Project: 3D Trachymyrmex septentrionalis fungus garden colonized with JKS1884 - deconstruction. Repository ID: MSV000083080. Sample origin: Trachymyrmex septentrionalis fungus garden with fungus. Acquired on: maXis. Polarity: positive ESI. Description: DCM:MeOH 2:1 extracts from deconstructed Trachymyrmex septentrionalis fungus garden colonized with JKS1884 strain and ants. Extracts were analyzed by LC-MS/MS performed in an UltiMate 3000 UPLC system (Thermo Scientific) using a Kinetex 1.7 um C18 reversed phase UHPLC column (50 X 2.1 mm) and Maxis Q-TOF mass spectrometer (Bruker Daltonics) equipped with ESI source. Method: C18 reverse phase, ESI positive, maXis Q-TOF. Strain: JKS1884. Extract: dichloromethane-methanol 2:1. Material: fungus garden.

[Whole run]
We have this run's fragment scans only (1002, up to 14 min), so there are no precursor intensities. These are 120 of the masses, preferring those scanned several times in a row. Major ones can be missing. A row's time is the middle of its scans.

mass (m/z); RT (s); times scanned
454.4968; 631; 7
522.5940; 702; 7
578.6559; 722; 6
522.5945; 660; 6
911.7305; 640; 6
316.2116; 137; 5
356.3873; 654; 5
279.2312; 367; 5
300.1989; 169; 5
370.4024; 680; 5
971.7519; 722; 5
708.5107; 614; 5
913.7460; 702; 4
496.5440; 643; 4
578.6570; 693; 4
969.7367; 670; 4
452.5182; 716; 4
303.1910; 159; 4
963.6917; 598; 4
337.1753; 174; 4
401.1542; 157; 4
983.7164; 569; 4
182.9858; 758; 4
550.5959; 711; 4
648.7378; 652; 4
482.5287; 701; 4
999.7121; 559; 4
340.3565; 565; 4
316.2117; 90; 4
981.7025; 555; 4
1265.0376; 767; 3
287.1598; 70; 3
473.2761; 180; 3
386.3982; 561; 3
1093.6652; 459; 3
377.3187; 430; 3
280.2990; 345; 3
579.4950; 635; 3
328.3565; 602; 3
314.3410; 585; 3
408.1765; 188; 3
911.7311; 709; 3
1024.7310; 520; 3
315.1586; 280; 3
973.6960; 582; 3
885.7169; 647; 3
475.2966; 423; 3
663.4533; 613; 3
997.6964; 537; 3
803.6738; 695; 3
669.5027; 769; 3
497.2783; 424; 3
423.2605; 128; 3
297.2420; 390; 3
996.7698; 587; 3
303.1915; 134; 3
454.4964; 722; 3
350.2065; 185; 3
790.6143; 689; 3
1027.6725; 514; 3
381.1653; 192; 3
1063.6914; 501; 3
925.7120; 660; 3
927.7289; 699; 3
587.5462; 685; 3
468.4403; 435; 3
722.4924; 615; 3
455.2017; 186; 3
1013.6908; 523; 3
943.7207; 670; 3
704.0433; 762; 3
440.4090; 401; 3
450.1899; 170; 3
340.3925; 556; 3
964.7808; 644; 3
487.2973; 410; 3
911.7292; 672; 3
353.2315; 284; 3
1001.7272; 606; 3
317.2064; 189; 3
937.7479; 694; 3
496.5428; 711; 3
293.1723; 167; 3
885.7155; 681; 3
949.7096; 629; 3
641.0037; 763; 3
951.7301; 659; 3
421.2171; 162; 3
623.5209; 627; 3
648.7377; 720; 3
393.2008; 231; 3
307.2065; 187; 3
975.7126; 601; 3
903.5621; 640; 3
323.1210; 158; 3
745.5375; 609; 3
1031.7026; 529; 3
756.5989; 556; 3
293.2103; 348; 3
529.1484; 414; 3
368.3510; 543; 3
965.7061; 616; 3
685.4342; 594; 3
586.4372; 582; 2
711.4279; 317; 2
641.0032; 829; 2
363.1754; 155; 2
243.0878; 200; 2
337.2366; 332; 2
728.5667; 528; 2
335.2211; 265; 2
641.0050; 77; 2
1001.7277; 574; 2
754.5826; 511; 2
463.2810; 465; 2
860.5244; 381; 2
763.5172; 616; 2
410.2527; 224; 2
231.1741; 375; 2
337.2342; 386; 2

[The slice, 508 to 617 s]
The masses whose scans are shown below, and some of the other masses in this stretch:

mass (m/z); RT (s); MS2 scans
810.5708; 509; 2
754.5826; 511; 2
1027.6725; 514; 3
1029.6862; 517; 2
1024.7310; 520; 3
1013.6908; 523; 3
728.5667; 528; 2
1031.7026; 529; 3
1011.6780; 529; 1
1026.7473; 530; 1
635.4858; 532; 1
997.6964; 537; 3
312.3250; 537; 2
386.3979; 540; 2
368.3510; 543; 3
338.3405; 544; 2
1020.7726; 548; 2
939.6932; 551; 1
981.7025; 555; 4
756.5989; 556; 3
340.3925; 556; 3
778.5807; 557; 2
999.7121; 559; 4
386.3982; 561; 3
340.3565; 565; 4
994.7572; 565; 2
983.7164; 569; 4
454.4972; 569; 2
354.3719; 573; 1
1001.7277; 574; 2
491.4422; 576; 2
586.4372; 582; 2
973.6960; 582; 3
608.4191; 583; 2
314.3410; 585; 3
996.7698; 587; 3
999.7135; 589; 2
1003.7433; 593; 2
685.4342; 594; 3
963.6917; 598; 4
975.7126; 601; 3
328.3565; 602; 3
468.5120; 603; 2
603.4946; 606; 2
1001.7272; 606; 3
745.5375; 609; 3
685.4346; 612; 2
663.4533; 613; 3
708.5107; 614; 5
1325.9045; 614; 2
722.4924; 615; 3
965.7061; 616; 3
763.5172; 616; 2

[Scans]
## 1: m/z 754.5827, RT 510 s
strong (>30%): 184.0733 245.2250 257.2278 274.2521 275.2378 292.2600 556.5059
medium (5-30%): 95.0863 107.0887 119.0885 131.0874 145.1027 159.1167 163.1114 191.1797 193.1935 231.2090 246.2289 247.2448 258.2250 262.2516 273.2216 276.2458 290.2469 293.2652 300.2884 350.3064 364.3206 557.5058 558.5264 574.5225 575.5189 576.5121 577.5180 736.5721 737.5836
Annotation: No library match. No confident formula. Precursor loses C6H12O6 to 574.5225. Small ions: 159.1167 C12H15+, 95.0863 C7H11+.

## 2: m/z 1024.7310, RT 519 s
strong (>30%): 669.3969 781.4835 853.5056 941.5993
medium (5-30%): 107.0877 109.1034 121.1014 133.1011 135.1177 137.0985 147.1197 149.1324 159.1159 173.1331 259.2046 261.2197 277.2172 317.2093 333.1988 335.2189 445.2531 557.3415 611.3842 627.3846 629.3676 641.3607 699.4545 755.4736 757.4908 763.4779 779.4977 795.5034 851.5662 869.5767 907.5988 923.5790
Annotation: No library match. No confident formula. Small ions: 173.1331 C13H17+, 149.1324 C11H17+, 135.1177 C10H15+, 133.1011 C10H13+, 121.1014 C9H13+.

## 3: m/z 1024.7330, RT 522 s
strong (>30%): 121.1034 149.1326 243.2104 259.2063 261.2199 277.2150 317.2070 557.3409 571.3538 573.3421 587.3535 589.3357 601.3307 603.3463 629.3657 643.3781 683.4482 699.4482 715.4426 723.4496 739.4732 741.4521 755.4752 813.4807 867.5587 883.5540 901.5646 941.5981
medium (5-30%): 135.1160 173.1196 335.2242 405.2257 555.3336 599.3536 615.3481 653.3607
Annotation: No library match. No confident formula. Small ions: 149.1326 C11H17+.

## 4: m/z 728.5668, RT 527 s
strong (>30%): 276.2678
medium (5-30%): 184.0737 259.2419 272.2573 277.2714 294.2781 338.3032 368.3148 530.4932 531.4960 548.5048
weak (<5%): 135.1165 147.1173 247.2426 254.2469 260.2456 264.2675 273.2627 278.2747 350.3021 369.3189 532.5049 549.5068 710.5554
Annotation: The ion is C41H78NO9+. A better scan would help confirm this.

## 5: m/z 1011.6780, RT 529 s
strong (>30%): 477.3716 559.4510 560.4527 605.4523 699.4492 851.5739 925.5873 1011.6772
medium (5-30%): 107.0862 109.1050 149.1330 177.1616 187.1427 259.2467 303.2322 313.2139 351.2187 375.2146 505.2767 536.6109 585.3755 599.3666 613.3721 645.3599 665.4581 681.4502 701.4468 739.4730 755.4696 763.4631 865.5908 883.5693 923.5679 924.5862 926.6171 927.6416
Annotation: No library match. No confident formula. Small ions: 149.1330 C11H17+, 107.0862 C8H11+.

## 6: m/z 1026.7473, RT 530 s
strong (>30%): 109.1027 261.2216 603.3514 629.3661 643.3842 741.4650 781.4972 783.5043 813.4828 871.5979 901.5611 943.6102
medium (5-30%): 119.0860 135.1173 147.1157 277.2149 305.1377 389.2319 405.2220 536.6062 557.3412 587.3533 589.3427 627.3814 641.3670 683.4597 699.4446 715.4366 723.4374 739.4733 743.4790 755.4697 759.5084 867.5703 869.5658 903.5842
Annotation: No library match. No confident formula. Small ions: 135.1173 C10H15+, 119.0860 C9H11+.

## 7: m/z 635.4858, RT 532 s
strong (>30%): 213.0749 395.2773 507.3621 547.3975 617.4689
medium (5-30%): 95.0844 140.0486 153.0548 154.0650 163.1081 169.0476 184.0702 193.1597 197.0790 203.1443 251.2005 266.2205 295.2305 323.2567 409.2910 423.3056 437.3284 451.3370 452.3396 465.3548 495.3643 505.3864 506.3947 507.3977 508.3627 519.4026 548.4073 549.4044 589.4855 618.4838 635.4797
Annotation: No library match. No confident formula. Precursor loses CH2O2 to 589.4855. Small ions: 163.1081 C6H15N2O3+.

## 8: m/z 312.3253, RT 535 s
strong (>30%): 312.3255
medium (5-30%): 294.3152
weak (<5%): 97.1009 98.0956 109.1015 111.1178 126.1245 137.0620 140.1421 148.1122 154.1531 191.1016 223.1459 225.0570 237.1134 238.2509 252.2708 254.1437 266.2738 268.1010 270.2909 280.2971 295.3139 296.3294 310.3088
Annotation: Ion C20H42NO+, likely [M+H]+ of C20H41NO; structure open. (p = 0.73).
Assigned peaks: 97.1009: C7H13+; 109.1015: C8H13+; 111.1178: C8H15+; 252.2708: C17H34N+ (loss of C3H8O); 294.3152: C20H40N+ (loss of H2O); 312.3255: precursor

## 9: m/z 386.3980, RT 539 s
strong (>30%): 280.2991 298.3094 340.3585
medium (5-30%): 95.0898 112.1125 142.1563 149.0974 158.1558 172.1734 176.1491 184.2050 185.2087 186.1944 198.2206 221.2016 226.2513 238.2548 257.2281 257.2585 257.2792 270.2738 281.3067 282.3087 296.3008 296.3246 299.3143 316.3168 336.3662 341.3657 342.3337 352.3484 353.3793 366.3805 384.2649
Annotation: Ion formula probably C24H52NO2+. Some main peaks are unassigned, so the spectrum may be mixed.

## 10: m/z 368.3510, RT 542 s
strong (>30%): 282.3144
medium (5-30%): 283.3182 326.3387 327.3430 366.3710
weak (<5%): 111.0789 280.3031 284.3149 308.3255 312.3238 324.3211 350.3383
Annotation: Ion formula probably C23H46NO2+. A better scan would help confirm this.

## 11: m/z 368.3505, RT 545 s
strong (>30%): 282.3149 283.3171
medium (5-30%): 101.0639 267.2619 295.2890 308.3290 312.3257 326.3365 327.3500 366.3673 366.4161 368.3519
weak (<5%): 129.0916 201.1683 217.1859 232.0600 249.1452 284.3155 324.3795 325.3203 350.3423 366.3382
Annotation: Ion formula probably C23H46NO2+. A better scan would help confirm this.

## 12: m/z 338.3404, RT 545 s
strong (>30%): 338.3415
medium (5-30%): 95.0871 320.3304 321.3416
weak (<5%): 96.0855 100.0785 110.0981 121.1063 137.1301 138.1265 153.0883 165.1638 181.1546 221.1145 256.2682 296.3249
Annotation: The ion is C22H44NO+. A better scan would help confirm this.

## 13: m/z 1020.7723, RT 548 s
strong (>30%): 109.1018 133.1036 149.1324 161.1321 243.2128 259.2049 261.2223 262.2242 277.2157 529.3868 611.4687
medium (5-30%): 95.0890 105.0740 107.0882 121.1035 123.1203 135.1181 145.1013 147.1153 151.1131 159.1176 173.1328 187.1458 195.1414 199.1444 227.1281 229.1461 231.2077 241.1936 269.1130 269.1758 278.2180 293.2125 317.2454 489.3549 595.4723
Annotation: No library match. No confident formula. Small ions: 173.1328 C13H17+, 161.1321 C12H17+, 159.1176 C12H15+, 151.1131 C10H15O+, 149.1324 C11H17+, 145.1013 C11H13+, 135.1181 C10H15+, 109.1018 C8H13+.

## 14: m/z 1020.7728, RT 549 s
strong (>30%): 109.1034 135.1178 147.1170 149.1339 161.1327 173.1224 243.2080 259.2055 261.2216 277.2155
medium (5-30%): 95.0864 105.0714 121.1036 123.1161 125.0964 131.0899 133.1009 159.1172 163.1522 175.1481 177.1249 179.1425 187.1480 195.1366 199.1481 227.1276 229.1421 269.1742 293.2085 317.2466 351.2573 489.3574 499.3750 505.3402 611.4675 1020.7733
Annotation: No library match. No confident formula. Small ions: 161.1327 C12H17+, 159.1172 C12H15+, 149.1339 C11H17+, 147.1170 C11H15+, 135.1178 C10H15+, 133.1009 C10H13+, 95.0864 C7H11+.

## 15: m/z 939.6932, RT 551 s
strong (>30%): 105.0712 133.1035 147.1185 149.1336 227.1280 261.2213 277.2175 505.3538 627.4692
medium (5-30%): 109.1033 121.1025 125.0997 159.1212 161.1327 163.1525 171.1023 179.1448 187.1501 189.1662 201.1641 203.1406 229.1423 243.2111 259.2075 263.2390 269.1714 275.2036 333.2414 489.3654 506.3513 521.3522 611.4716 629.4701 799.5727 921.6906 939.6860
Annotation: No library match. No confident formula. Precursor loses H2O to 921.6906. Small ions: 161.1327 C12H17+, 149.1336 C11H17+, 121.1025 C9H13+, 105.0712 C8H9+.

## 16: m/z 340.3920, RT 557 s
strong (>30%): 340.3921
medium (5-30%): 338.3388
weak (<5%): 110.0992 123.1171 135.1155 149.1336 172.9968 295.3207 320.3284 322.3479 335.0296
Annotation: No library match. No confident formula. Small ions: 123.1171 C9H15+.

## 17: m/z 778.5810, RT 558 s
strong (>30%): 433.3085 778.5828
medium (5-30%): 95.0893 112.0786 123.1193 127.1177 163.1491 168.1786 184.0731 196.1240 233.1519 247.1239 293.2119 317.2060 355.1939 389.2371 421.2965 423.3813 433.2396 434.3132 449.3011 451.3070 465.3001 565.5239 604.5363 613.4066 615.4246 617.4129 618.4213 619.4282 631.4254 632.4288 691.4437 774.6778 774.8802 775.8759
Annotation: The ion is C43H81NNaO9+. Another ion of the same compound would help confirm this.

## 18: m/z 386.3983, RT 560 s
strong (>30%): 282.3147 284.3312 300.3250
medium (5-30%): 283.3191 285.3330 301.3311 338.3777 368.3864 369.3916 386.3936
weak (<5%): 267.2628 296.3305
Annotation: Ion formula probably C24H52NO2+. Another ion of the same compound would help confirm this.

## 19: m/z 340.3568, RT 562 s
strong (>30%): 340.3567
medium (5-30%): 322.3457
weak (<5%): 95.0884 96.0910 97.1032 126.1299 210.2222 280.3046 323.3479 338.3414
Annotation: Ion formula probably C22H46NO+. A better scan would help confirm this.

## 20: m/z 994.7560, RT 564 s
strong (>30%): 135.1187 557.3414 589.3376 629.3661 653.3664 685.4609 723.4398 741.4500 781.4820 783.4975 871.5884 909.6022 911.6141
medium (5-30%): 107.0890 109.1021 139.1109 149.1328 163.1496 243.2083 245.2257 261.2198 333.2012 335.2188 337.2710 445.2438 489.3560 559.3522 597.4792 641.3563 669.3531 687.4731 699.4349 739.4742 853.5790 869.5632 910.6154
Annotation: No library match. No confident formula. Small ions: 163.1496 C12H19+, 149.1328 C11H17+, 109.1021 C8H13+.

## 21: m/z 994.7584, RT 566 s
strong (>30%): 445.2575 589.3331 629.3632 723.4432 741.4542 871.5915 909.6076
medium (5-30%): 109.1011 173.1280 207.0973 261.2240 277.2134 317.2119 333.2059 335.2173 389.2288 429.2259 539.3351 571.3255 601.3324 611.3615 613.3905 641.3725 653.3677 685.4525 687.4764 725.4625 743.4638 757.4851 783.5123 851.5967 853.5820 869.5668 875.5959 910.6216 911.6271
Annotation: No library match. No confident formula. Small ions: 109.1011 C8H13+.

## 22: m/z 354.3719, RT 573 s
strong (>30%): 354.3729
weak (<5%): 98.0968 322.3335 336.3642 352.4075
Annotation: The ion is C23H48NO+. (p = 0.97).
Assigned peaks: 98.0968: C6H12N+; 336.3642: C23H46N+ (loss of H2O); 354.3729: precursor

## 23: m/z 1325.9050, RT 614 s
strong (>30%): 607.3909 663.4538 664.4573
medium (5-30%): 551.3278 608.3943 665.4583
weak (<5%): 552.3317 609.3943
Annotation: Ion formula probably C84H127O8P2+. Another ion of the same compound would help confirm this. Some main peaks are unassigned, so the spectrum may be mixed.

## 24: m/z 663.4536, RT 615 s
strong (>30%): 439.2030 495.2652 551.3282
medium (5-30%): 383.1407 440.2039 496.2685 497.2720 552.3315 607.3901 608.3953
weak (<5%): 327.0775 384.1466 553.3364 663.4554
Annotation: [M+H]+, C42H63O4P, CC(C)(C)c1ccc(OP(=O)(Oc2ccc(C(C)(C)C)cc2C(C)(C)C)Oc2ccc(C(C)(C)C)cc2C(C)(C)C)c(C(C)(C)C)c1, Tris(2,4-di-tert-butylphenyl)phosphate [level 2]. Class: Organic acids and derivatives > Organic phosphoric acids and derivatives.
Assigned peaks: 327.0775: C18H16O4P+; 383.1407: C22H24O4P+; 439.2030: C26H32O4P+; 495.2652: C30H40O4P+ (loss of C12H24); 551.3282: C34H48O4P+ (loss of C8H16); 607.3901: C38H56O4P+ (loss of C4H8); 663.4554: precursor

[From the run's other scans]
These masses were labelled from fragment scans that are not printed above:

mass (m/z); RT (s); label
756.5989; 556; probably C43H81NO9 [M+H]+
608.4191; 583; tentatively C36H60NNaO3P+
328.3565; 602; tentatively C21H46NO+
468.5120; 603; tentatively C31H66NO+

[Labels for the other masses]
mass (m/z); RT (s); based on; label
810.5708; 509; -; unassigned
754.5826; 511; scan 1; unassigned
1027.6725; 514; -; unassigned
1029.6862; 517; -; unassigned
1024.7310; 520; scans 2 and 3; unassigned
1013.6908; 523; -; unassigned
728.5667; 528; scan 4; probably C41H78NO9+
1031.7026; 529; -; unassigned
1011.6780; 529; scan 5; unassigned
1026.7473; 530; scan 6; unassigned
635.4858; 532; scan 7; unassigned
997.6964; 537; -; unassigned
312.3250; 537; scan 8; probably C20H41NO [M+H]+
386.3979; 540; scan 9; tentatively C24H52NO2+ (the spectrum may be mixed)
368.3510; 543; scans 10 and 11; tentatively C23H46NO2+
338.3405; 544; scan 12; probably C22H44NO+
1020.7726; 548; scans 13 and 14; unassigned
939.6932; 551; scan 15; unassigned
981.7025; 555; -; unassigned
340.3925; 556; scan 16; unassigned
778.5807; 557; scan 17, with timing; probably [M+Na]+ of the molecule that gives 756.5989 (C43H81NO9)
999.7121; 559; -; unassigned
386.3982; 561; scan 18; tentatively C24H52NO2+
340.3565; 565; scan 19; tentatively C22H46NO+
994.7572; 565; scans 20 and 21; unassigned
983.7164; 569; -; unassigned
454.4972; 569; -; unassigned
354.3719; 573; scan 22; C23H48NO+
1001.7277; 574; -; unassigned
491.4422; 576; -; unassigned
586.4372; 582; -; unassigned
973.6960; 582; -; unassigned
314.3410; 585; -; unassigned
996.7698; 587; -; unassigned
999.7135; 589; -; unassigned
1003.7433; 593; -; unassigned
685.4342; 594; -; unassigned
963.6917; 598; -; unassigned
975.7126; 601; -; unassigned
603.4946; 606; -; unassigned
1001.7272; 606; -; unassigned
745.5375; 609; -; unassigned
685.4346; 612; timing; probably [M+Na]+ of the molecule that gives 663.4533 (putatively Tris(2,4-di-tert-butylphenyl)phosphate), usually a lab contaminant
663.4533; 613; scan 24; putatively Tris(2,4-di-tert-butylphenyl)phosphate, C42H63O4P [M+H]+, usually a lab contaminant
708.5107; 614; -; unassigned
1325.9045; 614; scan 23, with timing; probably [2M+H]+ of the molecule that gives 663.4533 (putatively Tris(2,4-di-tert-butylphenyl)phosphate), usually a lab contaminant
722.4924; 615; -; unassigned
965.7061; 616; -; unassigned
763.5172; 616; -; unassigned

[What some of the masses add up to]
- At 556 s, 2 masses probably come from one molecule, C43H81NO9: 756.5989 [M+H]+ and 778.5807 [M+Na]+.
- At 613 s, 3 masses probably come from one molecule, putatively Tris(2,4-di-tert-butylphenyl)phosphate (C42H63O4P), usually a lab contaminant: 663.4533 [M+H]+, 685.4346 [M+Na]+ and 1325.9045 [2M+H]+.